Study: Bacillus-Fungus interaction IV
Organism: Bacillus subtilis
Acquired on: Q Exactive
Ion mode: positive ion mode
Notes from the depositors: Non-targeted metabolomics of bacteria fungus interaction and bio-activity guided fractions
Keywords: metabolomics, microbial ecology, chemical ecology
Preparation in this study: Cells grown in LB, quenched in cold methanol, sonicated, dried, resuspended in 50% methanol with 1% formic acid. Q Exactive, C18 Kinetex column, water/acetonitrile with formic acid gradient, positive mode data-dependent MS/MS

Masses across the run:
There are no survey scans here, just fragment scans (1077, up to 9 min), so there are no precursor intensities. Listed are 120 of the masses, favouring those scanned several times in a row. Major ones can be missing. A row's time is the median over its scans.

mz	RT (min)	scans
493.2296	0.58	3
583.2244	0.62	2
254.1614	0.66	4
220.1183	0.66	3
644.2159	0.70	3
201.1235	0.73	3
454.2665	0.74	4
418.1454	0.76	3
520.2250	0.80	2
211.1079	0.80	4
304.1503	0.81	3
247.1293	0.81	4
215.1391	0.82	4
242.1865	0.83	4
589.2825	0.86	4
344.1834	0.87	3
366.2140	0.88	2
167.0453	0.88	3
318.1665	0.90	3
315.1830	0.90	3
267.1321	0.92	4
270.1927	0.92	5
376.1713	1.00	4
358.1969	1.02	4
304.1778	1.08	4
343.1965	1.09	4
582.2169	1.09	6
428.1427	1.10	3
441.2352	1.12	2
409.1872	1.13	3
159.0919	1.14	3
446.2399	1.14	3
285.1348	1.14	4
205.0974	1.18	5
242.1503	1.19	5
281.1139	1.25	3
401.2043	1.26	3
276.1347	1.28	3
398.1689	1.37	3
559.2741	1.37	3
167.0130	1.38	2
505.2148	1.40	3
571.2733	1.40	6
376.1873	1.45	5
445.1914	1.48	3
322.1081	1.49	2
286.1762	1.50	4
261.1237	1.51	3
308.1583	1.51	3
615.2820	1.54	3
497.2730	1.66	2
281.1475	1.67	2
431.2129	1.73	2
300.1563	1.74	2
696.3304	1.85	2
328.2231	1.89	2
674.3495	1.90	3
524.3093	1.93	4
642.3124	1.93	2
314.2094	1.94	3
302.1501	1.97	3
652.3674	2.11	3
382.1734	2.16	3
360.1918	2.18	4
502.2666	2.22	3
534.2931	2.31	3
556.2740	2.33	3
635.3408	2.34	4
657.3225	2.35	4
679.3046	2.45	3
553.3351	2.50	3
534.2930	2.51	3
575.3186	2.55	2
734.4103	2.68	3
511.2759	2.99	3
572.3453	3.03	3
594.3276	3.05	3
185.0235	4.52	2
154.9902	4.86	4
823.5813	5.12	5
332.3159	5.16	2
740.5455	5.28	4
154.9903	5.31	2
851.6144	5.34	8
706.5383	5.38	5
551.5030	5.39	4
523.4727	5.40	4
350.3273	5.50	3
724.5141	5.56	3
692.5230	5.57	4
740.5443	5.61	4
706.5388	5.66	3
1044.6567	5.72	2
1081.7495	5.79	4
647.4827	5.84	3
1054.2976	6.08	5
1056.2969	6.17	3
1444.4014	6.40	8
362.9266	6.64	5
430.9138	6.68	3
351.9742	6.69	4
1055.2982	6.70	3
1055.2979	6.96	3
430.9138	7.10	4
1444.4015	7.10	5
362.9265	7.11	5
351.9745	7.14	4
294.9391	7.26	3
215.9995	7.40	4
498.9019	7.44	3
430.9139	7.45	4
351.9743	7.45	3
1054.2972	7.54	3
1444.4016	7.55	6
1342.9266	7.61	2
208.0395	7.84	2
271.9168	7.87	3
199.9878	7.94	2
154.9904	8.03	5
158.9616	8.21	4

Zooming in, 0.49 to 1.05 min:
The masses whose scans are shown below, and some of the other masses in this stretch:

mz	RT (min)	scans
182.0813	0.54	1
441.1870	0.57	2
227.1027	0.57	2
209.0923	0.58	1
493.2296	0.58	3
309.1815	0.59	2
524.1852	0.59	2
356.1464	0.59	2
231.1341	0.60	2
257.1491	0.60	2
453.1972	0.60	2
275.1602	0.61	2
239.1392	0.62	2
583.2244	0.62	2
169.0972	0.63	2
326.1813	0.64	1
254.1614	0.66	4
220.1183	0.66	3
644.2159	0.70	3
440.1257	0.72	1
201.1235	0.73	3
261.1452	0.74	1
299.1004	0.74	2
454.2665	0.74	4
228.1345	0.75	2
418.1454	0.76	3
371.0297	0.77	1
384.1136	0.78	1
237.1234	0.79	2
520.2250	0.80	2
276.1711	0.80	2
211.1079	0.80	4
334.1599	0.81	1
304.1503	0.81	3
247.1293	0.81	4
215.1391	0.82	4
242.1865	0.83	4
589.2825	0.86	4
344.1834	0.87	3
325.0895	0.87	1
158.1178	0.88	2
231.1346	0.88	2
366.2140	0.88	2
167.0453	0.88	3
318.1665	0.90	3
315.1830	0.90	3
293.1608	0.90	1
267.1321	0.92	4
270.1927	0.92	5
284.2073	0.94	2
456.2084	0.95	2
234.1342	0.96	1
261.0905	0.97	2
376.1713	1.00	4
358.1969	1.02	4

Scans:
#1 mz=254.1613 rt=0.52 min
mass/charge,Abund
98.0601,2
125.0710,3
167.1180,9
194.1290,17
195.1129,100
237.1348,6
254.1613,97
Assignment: Tentatively Verpacamide A, NC(N)=NCCCC1NC(=O)C2CCCN2C1=O or a related isomer (C11H19N5O2, [M+H]+). (p = 0.60).
Peak assignments:
  167.1180 = C9H15N2O+ (loss of C2H5N3O)
  194.1290 = C10H16N3O+ (loss of CH4N2O)
  195.1129 = C10H15N2O2+ (loss of CH5N3)
  237.1348 = C11H17N4O2+ (loss of NH3)
  254.1613 = C11H20N5O2+ (precursor)

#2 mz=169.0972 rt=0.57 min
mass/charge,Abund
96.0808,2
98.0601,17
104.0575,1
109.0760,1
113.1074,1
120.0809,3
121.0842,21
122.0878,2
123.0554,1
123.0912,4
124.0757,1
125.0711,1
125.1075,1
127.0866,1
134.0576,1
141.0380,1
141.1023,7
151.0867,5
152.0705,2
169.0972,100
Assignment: The ion is C8H13N2O2+.

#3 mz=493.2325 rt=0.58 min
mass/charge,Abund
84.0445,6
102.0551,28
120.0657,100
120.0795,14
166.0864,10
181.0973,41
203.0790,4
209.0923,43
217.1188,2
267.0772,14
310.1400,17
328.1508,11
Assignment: Ion C23H33N4O8+, likely [M+H]+ of C23H32N4O8; structure open. (p = 0.82).
Peak assignments:
  84.0445 = C4H6NO+
  102.0551 = C4H8NO2+
  120.0657 = C4H10NO3+
  166.0864 = C9H12NO2+
  181.0973 = C9H13N2O2+
  209.0923 = C10H13N2O3+
  267.0772 = C15H11N2O3+
  310.1400 = C14H20N3O5+ (loss of C9H13NO3)
  328.1508 = C14H22N3O6+ (loss of C9H11NO2)

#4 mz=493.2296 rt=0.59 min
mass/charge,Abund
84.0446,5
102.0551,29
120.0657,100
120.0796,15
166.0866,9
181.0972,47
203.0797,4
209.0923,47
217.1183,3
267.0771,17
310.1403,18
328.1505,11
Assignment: Ion C23H33N4O8+, likely [M+H]+ of C23H32N4O8; structure open. (p = 0.82).
Peak assignments:
  84.0446 = C4H6NO+
  102.0551 = C4H8NO2+
  120.0657 = C4H10NO3+
  166.0866 = C9H12NO2+
  181.0972 = C9H13N2O2+
  209.0923 = C10H13N2O3+
  267.0771 = C15H11N2O3+
  310.1403 = C14H20N3O5+ (loss of C9H13NO3)
  328.1505 = C14H22N3O6+ (loss of C9H11NO2)

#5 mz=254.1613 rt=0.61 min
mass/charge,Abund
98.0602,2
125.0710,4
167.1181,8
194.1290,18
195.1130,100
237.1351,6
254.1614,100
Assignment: Tentatively Verpacamide A, NC(N)=NCCCC1NC(=O)C2CCCN2C1=O or a related isomer (C11H19N5O2, [M+H]+). (p = 0.60). Class: Carboxylic acids and derivatives.
Peak assignments:
  167.1181 = C9H15N2O+ (loss of C2H5N3O)
  194.1290 = C10H16N3O+ (loss of CH4N2O)
  195.1130 = C10H15N2O2+ (loss of CH5N3)
  237.1351 = C11H17N4O2+ (loss of NH3)
  254.1614 = C11H20N5O2+ (precursor)

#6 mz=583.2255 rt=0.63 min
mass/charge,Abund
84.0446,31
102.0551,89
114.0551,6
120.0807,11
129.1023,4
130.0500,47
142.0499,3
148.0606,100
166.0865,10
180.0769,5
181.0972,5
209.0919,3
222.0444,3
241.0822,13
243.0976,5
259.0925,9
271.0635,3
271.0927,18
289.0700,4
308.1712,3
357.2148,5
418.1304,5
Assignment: Low-mass fragments fit 130.0500 C5H8NO3+, 120.0807 C8H10N+, 114.0551 C5H8NO2+, 102.0551 C4H8NO2+, 84.0446 C4H6NO+. Commonly read as 84.0446 (glutamate or glutamine fragment), though other structures fit. No confident formula. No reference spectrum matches.

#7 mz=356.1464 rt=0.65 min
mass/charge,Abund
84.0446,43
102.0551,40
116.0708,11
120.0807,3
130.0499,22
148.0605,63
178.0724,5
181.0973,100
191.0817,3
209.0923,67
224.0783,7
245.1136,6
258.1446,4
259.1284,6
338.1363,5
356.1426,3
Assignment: Ion C15H22N3O7+, likely [M+H]+ of C15H21N3O7; structure open. (p = 0.90).
Peak assignments:
  84.0446 = C4H6NO+
  102.0551 = C4H8NO2+
  116.0708 = C5H10NO2+
  130.0499 = C5H8NO3+
  148.0605 = C5H10NO4+
  181.0973 = C9H13N2O2+ (loss of C6H9NO5)
  209.0923 = C10H13N2O3+ (loss of C5H9NO4)
  245.1136 = C10H17N2O5+ (loss of C5H5NO2)
  258.1446 = C11H20N3O4+ (loss of C4H2O3)
  259.1284 = C11H19N2O5+ (loss of C4H3NO2)
  338.1363 = C15H20N3O6+ (loss of H2O)
  356.1426 = C15H22N3O7+ (precursor)

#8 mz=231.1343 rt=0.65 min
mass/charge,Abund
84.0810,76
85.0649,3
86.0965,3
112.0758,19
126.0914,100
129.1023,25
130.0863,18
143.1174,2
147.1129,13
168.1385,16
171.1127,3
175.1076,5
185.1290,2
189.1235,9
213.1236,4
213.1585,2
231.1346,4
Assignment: [M+H]+ of C10H18N2O4, probably N,N'-Diacetyl-lysine, CC(=O)NCCCCC(NC(C)=O)C(=O)O. (p = 0.75). Class: Carboxylic acids and derivatives.
Structure candidates for C10H18N2O4 [M+H]+, most likely first:
  N,N'-Diacetyl-lysine, CC(=O)NCCCCC(NC(C)=O)C(=O)O, p=75%
  none of these, p=25%
Peak assignments:
  84.0810 = C5H10N+ (loss of C5H9NO4)
  112.0758 = C6H10NO+ (loss of C4H9NO3)
  126.0914 = C7H12NO+ (loss of C3H7NO3)
  129.1023 = C6H13N2O+ (loss of C4H6O3)
  130.0863 = C6H12NO2+ (loss of C4H7NO2)
  147.1129 = C6H15N2O2+ (loss of C4H4O2)
  175.1076 = C7H15N2O3+ (loss of C3H4O)
  189.1235 = C8H17N2O3+ (loss of C2H2O)
  213.1236 = C10H17N2O3+ (loss of H2O)
  231.1346 = C10H19N2O4+ (precursor)

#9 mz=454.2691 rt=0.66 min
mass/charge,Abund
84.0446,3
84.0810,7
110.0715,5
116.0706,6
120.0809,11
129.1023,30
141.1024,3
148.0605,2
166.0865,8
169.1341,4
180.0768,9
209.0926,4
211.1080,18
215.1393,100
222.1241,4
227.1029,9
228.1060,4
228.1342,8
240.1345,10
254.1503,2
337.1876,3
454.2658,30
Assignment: Low-mass fragments fit 129.1023 C6H13N2O+, 120.0809 C8H10N+, 116.0706 C5H10NO2+, 84.0810 C5H10N+. No confident formula. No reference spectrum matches.

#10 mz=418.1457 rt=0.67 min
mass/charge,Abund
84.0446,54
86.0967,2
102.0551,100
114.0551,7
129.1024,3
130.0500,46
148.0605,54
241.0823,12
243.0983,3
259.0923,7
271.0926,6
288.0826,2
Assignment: Ion C16H24N3O10+, likely [M+H]+ of C16H23N3O10; structure open. (p = 0.80).
Peak assignments:
  84.0446 = C4H6NO+
  102.0551 = C4H8NO2+
  114.0551 = C5H8NO2+
  130.0500 = C5H8NO3+
  148.0605 = C5H10NO4+
  241.0823 = C10H13N2O5+ (loss of C6H11NO5)
  259.0923 = C10H15N2O6+ (loss of C6H9NO4)
  271.0926 = C11H15N2O6+ (loss of C5H9NO4)

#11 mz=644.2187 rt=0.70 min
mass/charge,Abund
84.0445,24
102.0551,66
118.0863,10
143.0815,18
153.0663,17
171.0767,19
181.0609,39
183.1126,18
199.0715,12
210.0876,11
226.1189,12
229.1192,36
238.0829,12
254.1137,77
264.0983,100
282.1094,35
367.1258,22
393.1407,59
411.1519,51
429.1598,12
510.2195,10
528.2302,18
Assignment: Ion C22H39N5O15P+, likely [M+H]+ of C22H38N5O15P; structure open. (p = 0.77).
Peak assignments:
  84.0445 = C4H6NO+
  102.0551 = C4H8NO2+
  118.0863 = C5H12NO2+
  143.0815 = C6H11N2O2+
  153.0663 = C7H9N2O2+
  171.0767 = C7H11N2O3+
  181.0609 = C8H9N2O3+
  183.1126 = C9H15N2O2+
  199.0715 = C8H11N2O4+
  210.0876 = C9H12N3O3+
  226.1189 = C10H16N3O3+
  254.1137 = C11H16N3O4+
  264.0983 = C12H14N3O4+

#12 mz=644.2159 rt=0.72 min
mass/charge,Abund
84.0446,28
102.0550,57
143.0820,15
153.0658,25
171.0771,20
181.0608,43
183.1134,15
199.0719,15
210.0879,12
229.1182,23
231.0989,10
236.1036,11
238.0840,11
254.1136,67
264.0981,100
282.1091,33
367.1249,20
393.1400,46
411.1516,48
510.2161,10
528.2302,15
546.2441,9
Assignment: Ion C22H39N5O15P+, likely [M+H]+ of C22H38N5O15P; structure open. (p = 0.77).
Peak assignments:
  84.0446 = C4H6NO+
  102.0550 = C4H8NO2+
  143.0820 = C6H11N2O2+
  153.0658 = C7H9N2O2+
  171.0771 = C7H11N2O3+
  181.0608 = C8H9N2O3+
  183.1134 = C9H15N2O2+
  199.0719 = C8H11N2O4+
  210.0879 = C9H12N3O3+
  229.1182 = C10H17N2O4+
  231.0989 = C7H20O6P+
  236.1036 = C11H14N3O3+
  238.0840 = C8H17NO5P+
  254.1136 = C11H16N3O4+
  264.0981 = C12H14N3O4+

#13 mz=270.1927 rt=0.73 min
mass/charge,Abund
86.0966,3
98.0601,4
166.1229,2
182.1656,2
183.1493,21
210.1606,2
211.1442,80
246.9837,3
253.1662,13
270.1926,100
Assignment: Tentatively cyclo(L-Leu-Arg), CC(C)CC1NC(=O)C(CCCNC(=N)N)NC1=O or a related isomer (C12H23N5O2, [M+H]+). (p = 0.51). Class: Carboxylic acids and derivatives.
Structure candidates for C12H23N5O2 [M+H]+, most likely first:
  cyclo(L-Leu-Arg), CC(C)CC1NC(=O)C(CCCNC(=N)N)NC1=O, p=36%
  CCC(C)C1NC(=O)C(CCCNC(=N)N)NC1=O (in silico), p=8%
  none of these, p=56%
Peak assignments:
  98.0601 = C5H8NO+ (loss of C7H16N4O)
  183.1493 = C10H19N2O+ (loss of C2H5N3O)
  211.1442 = C11H19N2O2+ (loss of CH5N3)
  253.1662 = C12H21N4O2+ (loss of NH3)
  270.1926 = C12H24N5O2+ (precursor)

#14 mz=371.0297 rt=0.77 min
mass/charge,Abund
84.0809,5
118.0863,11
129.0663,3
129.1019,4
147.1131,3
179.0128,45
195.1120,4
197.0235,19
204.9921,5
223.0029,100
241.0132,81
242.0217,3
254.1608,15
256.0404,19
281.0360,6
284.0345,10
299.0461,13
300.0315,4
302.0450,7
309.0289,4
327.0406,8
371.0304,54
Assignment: Low-mass fragments fit 118.0863 C5H12NO2+, 84.0809 C5H10N+. No confident formula. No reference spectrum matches.

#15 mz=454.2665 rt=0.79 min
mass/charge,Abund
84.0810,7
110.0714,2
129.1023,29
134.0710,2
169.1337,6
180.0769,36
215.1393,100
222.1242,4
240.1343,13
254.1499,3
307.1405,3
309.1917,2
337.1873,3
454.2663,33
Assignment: Formula candidates: C21H36N5O6+, score 0.57. Top candidate: [M+H]+ of C21H35N5O6. Under C21H36N5O6+: fragments: 240.1343 C11H18N3O3+, 215.1393 C10H19N2O3+, 180.0769 C8H10N3O2+, 169.1337 C9H17N2O+, 129.1023 C6H13N2O+, 84.0810 C5H10N+. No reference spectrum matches.

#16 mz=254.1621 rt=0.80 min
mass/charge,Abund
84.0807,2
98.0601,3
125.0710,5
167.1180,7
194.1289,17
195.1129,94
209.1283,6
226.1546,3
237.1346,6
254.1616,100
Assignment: Tentatively Verpacamide A, NC(N)=NCCCC1NC(=O)C2CCCN2C1=O or a related isomer (C11H19N5O2, [M+H]+). (p = 0.60). Class: Carboxylic acids and derivatives.
Peak assignments:
  125.0710 = C6H9N2O+ (loss of C5H11N3O)
  167.1180 = C9H15N2O+ (loss of C2H5N3O)
  194.1289 = C10H16N3O+ (loss of CH4N2O)
  195.1129 = C10H15N2O2+ (loss of CH5N3)
  237.1346 = C11H17N4O2+ (loss of NH3)
  254.1616 = C11H20N5O2+ (precursor)

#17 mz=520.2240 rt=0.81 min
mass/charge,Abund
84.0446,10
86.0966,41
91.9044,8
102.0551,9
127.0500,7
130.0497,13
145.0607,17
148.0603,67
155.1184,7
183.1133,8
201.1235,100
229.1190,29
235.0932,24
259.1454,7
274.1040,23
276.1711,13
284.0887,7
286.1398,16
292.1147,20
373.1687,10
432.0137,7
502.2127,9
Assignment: Ion C20H34N5O11+, likely [M+H]+ of C20H33N5O11; structure open. A better scan would help confirm this. (p = 0.90).
Structure candidates for C20H33N5O11 [M+H]+, most likely first:
  CC(C)CC(NC(=O)C(N)CC(=O)O)C(=O)NCC(=O)NC(CO)C(=O)NC(CCC(=O)O)C(=O)O (in silico), p=12%
  none of these, p=88%
Peak assignments:
  84.0446 = C4H6NO+
  86.0966 = C5H12N+
  102.0551 = C4H8NO2+
  127.0500 = C5H7N2O2+
  130.0497 = C5H8NO3+
  145.0607 = C5H9N2O3+
  148.0603 = C5H10NO4+
  155.1184 = C8H15N2O+
  183.1133 = C9H15N2O2+
  201.1235 = C9H17N2O3+
  229.1190 = C10H17N2O4+
  235.0932 = C8H15N2O6+
  259.1454 = C15H19N2O2+
  274.1040 = C10H16N3O6+
  276.1711 = C15H22N3O2+
  284.0887 = C11H14N3O6+
  286.1398 = C12H20N3O5+
  292.1147 = C10H18N3O7+
  502.2127 = C20H32N5O10+ (loss of H2O)

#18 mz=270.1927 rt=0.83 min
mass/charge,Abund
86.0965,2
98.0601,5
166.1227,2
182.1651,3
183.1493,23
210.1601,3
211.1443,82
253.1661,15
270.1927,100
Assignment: Tentatively cyclo(L-Leu-Arg), CC(C)CC1NC(=O)C(CCCNC(=N)N)NC1=O or a related isomer (C12H23N5O2, [M+H]+). (p = 0.51).
Structure candidates for C12H23N5O2 [M+H]+, most likely first:
  cyclo(L-Leu-Arg), CC(C)CC1NC(=O)C(CCCNC(=N)N)NC1=O, p=36%
  CCC(C)C1NC(=O)C(CCCNC(=N)N)NC1=O (in silico), p=8%
  none of these, p=56%
Peak assignments:
  98.0601 = C5H8NO+ (loss of C7H16N4O)
  183.1493 = C10H19N2O+ (loss of C2H5N3O)
  210.1601 = C11H20N3O+ (loss of CH4N2O)
  211.1443 = C11H19N2O2+ (loss of CH5N3)
  253.1661 = C12H21N4O2+ (loss of NH3)
  270.1927 = C12H24N5O2+ (precursor)

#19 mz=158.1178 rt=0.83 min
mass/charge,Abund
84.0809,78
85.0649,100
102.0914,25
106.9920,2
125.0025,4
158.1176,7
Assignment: Tentatively N-(4-oxopentyl)propanamide, CCC(=O)NCCCC(C)=O (C8H15NO2, [M+H]+). (p = 0.70).
Structure candidates for C8H15NO2 [M+H]+, most likely first:
  N-(4-oxopentyl)propanamide, CCC(=O)NCCCC(C)=O, p=70%
  none of these, p=30%
Peak assignments:
  84.0809 = C5H10N+ (loss of C3H6O2)
  85.0649 = C5H9O+ (loss of C3H7NO)
  102.0914 = C5H12NO+ (loss of C3H4O)
  158.1176 = C8H16NO2+ (precursor)

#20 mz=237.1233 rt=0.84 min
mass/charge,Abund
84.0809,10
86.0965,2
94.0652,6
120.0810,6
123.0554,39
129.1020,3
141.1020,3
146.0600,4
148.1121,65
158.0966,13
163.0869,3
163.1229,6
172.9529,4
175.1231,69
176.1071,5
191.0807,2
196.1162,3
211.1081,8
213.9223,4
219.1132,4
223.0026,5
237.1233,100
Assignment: The ion is C12H17N2O3+. A better scan would help confirm this. (p = 0.97).
Structure candidates for C12H17N2O3 [M]+, most likely first:
  NC(=O)c1ccc[n+](CCCCCC(=O)O)c1 (in silico), p=11%
  none of these, p=89%
Peak assignments:
  84.0809 = C5H10N+ (loss of C7H7NO3)
  94.0652 = C6H8N+ (loss of C6H9NO3)
  120.0810 = C8H10N+ (loss of C4H7NO3)
  123.0554 = C6H7N2O+ (loss of C6H10O2)
  129.1020 = C6H13N2O+ (loss of C6H4O2)
  141.1020 = C7H13N2O+ (loss of C5H4O2)
  146.0600 = C9H8NO+ (loss of C3H9NO2)
  148.1121 = C10H14N+ (loss of C2H3NO3)
  158.0966 = C11H12N+ (loss of CH5NO3)
  163.1229 = C10H15N2+ (loss of C2H2O3)
  175.1231 = C11H15N2+ (loss of CH2O3)
  176.1071 = C11H14NO+ (loss of CH3NO2)
  211.1081 = C10H15N2O3+ (loss of C2H2)
  219.1132 = C12H15N2O2+ (loss of H2O)
  237.1233 = C12H17N2O3+ (precursor)

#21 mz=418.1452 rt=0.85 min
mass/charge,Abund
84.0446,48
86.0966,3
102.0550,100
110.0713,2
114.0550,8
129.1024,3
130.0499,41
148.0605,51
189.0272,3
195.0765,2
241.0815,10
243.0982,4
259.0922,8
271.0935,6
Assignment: Ion C16H24N3O10+, likely [M+H]+ of C16H23N3O10; structure open. (p = 0.80).
Peak assignments:
  84.0446 = C4H6NO+
  102.0550 = C4H8NO2+
  114.0550 = C5H8NO2+
  130.0499 = C5H8NO3+
  148.0605 = C5H10NO4+
  241.0815 = C10H13N2O5+ (loss of C6H11NO5)
  259.0922 = C10H15N2O6+ (loss of C6H9NO4)
  271.0935 = C11H15N2O6+ (loss of C5H9NO4)

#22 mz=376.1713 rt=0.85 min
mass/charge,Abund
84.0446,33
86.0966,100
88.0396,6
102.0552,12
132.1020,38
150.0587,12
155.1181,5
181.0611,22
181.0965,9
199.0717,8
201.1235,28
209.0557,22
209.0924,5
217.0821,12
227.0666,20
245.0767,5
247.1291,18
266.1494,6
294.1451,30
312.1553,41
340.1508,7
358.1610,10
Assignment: Tentatively Glu-Asp-Ile, CCC(C)C(NC(=O)C(CC(=O)O)NC(=O)C(N)CCC(=O)O)C(=O)O or a related isomer (C15H25N3O8, [M+H]+). (p = 0.51). Class: Polypeptides.
Structure candidates for C15H25N3O8 [M+H]+, most likely first:
  Glu-Asp-Ile, CCC(C)C(NC(=O)C(CC(=O)O)NC(=O)C(N)CCC(=O)O)C(=O)O, p=28%
  Glu-Asp-Leu, CC(C)CC(NC(=O)C(CC(=O)O)NC(=O)C(N)CCC(=O)O)C(=O)O, p=5%
  none of these, p=67%
Peak assignments:
  84.0446 = C4H6NO+
  86.0966 = C5H12N+
  88.0396 = C3H6NO2+
  102.0552 = C4H8NO2+
  132.1020 = C6H14NO2+
  155.1181 = C8H15N2O+
  181.0611 = C8H9N2O3+ (loss of C7H17NO5)
  181.0965 = C9H13N2O2+ (loss of C6H13NO6)
  199.0717 = C8H11N2O4+ (loss of C7H15NO4)
  201.1235 = C9H17N2O3+ (loss of C6H9NO5)
  209.0924 = C10H13N2O3+ (loss of C5H13NO5)
  217.0821 = C8H13N2O5+ (loss of C7H13NO3)
  227.0666 = C9H11N2O5+ (loss of C6H15NO3)
  245.0767 = C9H13N2O6+ (loss of C6H13NO2)
  247.1291 = C10H19N2O5+ (loss of C5H7NO3)
  266.1494 = C13H20N3O3+ (loss of C2H6O5)
  294.1451 = C14H20N3O4+
  312.1553 = C14H22N3O5+ (loss of CH2O2 + H2O)
  340.1508 = C15H22N3O6+ (loss of 2 H2O)
  358.1610 = C15H24N3O7+ (loss of H2O)

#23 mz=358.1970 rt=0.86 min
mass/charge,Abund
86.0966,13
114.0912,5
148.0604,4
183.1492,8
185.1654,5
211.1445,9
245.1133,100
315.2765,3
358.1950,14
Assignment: Tentatively Ile-Pro-Glu, CCC(C)C(N)C(=O)N1CCCC1C(=O)NC(CCC(=O)O)C(=O)O or a related isomer (C16H27N3O6, [M+H]+). (p = 0.53).
Structure candidates for C16H27N3O6 [M+H]+, most likely first:
  Ile-Pro-Glu, CCC(C)C(N)C(=O)N1CCCC1C(=O)NC(CCC(=O)O)C(=O)O, p=23%
  Leu-Pro-Glu, CC(C)CC(N)C(=O)N1CCCC1C(=O)NC(CCC(=O)O)C(=O)O, p=17%
  none of these, p=60%
Peak assignments:
  86.0966 = C5H12N+
  114.0912 = C6H12NO+
  183.1492 = C10H19N2O+ (loss of C6H9NO5)
  185.1654 = C10H21N2O+ (loss of C6H7NO5)
  211.1445 = C11H19N2O2+ (loss of C5H9NO4)
  245.1133 = C10H17N2O5+ (loss of C6H11NO)
  358.1950 = C16H28N3O6+ (precursor)

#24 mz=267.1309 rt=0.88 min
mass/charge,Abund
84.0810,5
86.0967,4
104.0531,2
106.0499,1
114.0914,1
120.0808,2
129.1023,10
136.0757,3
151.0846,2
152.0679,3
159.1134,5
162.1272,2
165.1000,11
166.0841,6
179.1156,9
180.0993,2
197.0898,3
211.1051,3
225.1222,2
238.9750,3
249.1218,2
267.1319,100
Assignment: Ion C11H20N2NaO4+, likely [M+Na]+ of C11H20N2O4; structure open. (p = 0.75). Class: Carboxylic acids and derivatives.
Peak assignments:
  84.0810 = C5H10N+ (loss of C6H10NNaO4)
  86.0967 = C5H12N+ (loss of C6H8NNaO4)
  106.0499 = C3H8NO3+ (loss of C8H12NNaO)
  114.0914 = C6H12NO+ (loss of C5H8NNaO3)
  120.0808 = C8H10N+
  129.1023 = C6H13N2O+ (loss of C5H7NaO3)
  136.0757 = C8H10NO+
  151.0846 = C6H12N2NaO+ (loss of C5H8O3)
  152.0679 = C6H11NNaO2+ (loss of C5H9NO2)
  159.1134 = C7H15N2O2+ (loss of C4H5NaO2)
  165.1000 = C7H14N2NaO+ (loss of C4H6O3)
  166.0841 = C7H13NNaO2+ (loss of C4H7NO2)
  179.1156 = C8H16N2NaO+ (loss of C3H4O3)
  180.0993 = C8H15NNaO2+ (loss of C3H5NO2)
  197.0898 = C7H14N2NaO3+ (loss of C4H6O)
  211.1051 = C8H16N2NaO3+ (loss of C3H4O)
  225.1222 = C9H18N2NaO3+ (loss of C2H2O)
  249.1218 = C11H18N2NaO3+ (loss of H2O)
  267.1319 = C11H20N2NaO4+ (precursor)

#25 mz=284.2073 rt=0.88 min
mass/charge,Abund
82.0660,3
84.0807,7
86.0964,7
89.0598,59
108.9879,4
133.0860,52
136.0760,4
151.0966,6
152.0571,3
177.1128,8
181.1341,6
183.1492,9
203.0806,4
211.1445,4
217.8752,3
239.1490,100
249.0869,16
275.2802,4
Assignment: Tentatively 3,6,9,12,15-Pentaoxaheptadecan-1-ol, CCOCCOCCOCCOCCOCCO (C12H26O6, [M+NH4]+). (p = 0.52). Class: Organooxygen compounds.
Structure candidates for C12H26O6 [M+NH4]+, most likely first:
  3,6,9,12,15-Pentaoxaheptadecan-1-ol, CCOCCOCCOCCOCCOCCO, p=52%
  none of these, p=48%
Peak assignments:
  89.0598 = C4H9O2+
  133.0860 = C6H13O3+
  151.0966 = C6H15O4+ (loss of C6H15NO2)
  239.1490 = C10H23O6+ (loss of C2H7N)

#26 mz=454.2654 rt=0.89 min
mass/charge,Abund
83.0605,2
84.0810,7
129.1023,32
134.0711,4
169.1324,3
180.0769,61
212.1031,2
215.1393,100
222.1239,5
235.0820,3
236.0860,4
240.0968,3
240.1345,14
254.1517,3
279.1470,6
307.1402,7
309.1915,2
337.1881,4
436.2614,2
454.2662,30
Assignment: Low-mass fragments fit 129.1023 C6H13N2O+, 84.0810 C5H10N+. No confident formula. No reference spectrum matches.

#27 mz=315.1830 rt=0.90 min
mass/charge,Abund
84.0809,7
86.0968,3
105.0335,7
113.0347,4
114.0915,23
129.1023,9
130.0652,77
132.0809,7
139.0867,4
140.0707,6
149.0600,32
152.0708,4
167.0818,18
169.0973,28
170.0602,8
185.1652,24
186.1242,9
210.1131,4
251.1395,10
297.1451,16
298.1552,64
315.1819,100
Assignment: Ion C17H23N4O2+, likely [M+H]+ of C17H22N4O2; structure open. (p = 0.76).
Peak assignments:
  84.0809 = C5H10N+
  86.0968 = C5H12N+
  105.0335 = C7H5O+
  113.0347 = C4H5N2O2+
  114.0915 = C6H12NO+
  129.1023 = C6H13N2O+ (loss of C11H10N2O)
  130.0652 = C9H8N+ (loss of C8H15N3O2)
  132.0809 = C9H10N+ (loss of C8H13N3O2)
  139.0867 = C7H11N2O+ (loss of C10H12N2O)
  140.0707 = C7H10NO2+ (loss of C10H13N3)
  149.0600 = C9H9O2+ (loss of C8H14N4)
  152.0708 = C8H10NO2+ (loss of C9H13N3)
  167.0818 = C8H11N2O2+ (loss of C9H12N2)
  169.0973 = C8H13N2O2+ (loss of C9H10N2)
  170.0602 = C11H8NO+ (loss of C6H15N3O)
  186.1242 = C8H16N3O2+ (loss of C9H7N)
  298.1552 = C17H20N3O2+ (loss of NH3)
  315.1819 = C17H23N4O2+ (precursor)

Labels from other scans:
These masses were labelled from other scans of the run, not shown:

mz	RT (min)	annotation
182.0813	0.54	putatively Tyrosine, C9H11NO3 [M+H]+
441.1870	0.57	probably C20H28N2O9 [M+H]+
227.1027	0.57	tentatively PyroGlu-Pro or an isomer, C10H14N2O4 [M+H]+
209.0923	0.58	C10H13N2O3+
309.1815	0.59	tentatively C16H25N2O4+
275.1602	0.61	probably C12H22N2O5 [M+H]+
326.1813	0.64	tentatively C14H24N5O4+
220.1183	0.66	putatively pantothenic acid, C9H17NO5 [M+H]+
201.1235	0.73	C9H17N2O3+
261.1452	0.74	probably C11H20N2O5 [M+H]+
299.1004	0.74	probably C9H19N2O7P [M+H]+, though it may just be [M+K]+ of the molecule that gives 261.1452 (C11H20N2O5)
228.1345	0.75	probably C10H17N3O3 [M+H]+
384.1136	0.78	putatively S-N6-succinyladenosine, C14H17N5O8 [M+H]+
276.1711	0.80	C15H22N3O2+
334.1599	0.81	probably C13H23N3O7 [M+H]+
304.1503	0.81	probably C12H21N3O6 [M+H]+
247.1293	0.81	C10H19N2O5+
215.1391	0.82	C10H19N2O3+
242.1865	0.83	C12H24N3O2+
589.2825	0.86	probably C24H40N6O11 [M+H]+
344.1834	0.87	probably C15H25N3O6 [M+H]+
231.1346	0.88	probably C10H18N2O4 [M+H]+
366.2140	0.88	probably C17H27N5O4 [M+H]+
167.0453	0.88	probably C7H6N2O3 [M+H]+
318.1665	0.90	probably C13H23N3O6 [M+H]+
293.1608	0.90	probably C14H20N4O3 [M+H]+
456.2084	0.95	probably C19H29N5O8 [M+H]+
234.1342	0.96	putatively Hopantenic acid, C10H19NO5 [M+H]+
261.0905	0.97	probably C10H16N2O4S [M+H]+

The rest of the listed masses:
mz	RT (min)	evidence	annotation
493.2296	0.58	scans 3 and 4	probably C23H32N4O8 [M+H]+
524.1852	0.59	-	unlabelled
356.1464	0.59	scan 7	probably C15H21N3O7 [M+H]+
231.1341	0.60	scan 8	likely N,N'-Diacetyl-lysine, C10H18N2O4 [M+H]+
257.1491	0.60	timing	probably [M+H-H2O]+ of the molecule that gives 275.1602 (C12H22N2O5)
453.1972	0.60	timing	probably [2M+H]+ of the molecule that gives 227.1027 (tentatively PyroGlu-Pro or an isomer)
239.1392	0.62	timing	probably [M+H-2H2O]+ of the molecule that gives 275.1602 (C12H22N2O5)
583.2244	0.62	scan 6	unlabelled
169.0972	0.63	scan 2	probably C8H13N2O2+
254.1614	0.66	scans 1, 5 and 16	tentatively Verpacamide A or an isomer, C11H19N5O2 [M+H]+
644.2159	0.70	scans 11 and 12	probably C22H38N5O15P [M+H]+
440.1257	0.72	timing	probably [M+Na]+ of the molecule that gives 418.1454 (C16H23N3O10)
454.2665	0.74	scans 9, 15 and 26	unlabelled
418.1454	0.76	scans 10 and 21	probably C16H23N3O10 [M+H]+
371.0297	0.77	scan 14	unlabelled
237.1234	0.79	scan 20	probably C12H17N2O3+
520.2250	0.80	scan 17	probably C20H33N5O11 [M+H]+
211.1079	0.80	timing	probably [M+H-NH3]+ of the molecule that gives 228.1345 (C10H17N3O3)
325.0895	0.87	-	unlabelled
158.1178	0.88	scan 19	tentatively N-(4-oxopentyl)propanamide, C8H15NO2 [M+H]+
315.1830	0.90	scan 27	probably C17H22N4O2 [M+H]+
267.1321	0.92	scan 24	probably C11H20N2O4 [M+Na]+
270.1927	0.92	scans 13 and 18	tentatively cyclo(L-Leu-Arg) or an isomer, C12H23N5O2 [M+H]+
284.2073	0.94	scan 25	tentatively 3,6,9,12,15-Pentaoxaheptadecan-1-ol, C12H26O6 [M+NH4]+, usually a lab contaminant
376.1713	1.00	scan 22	tentatively Glu-Asp-Ile or an isomer, C15H25N3O8 [M+H]+
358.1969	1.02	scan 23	tentatively Ile-Pro-Glu or an isomer, C16H27N3O6 [M+H]+

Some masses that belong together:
- At 0.57 min, 2 masses probably come from one molecule, tentatively PyroGlu-Pro or an isomer (C10H14N2O4): 227.1027 [M+H]+ and 453.1972 [2M+H]+.
- At 0.61 min, 3 masses probably come from one molecule, C12H22N2O5: 275.1602 [M+H]+, 257.1491 [M+H-H2O]+ and 239.1392 [M+H-2H2O]+.
- At 0.75 min, 2 masses probably come from one molecule, C10H17N3O3: 228.1345 [M+H]+ and 211.1079 [M+H-NH3]+.
- At 0.76 min, 2 masses probably come from one molecule, C16H23N3O10: 418.1454 [M+H]+ and 440.1257 [M+Na]+.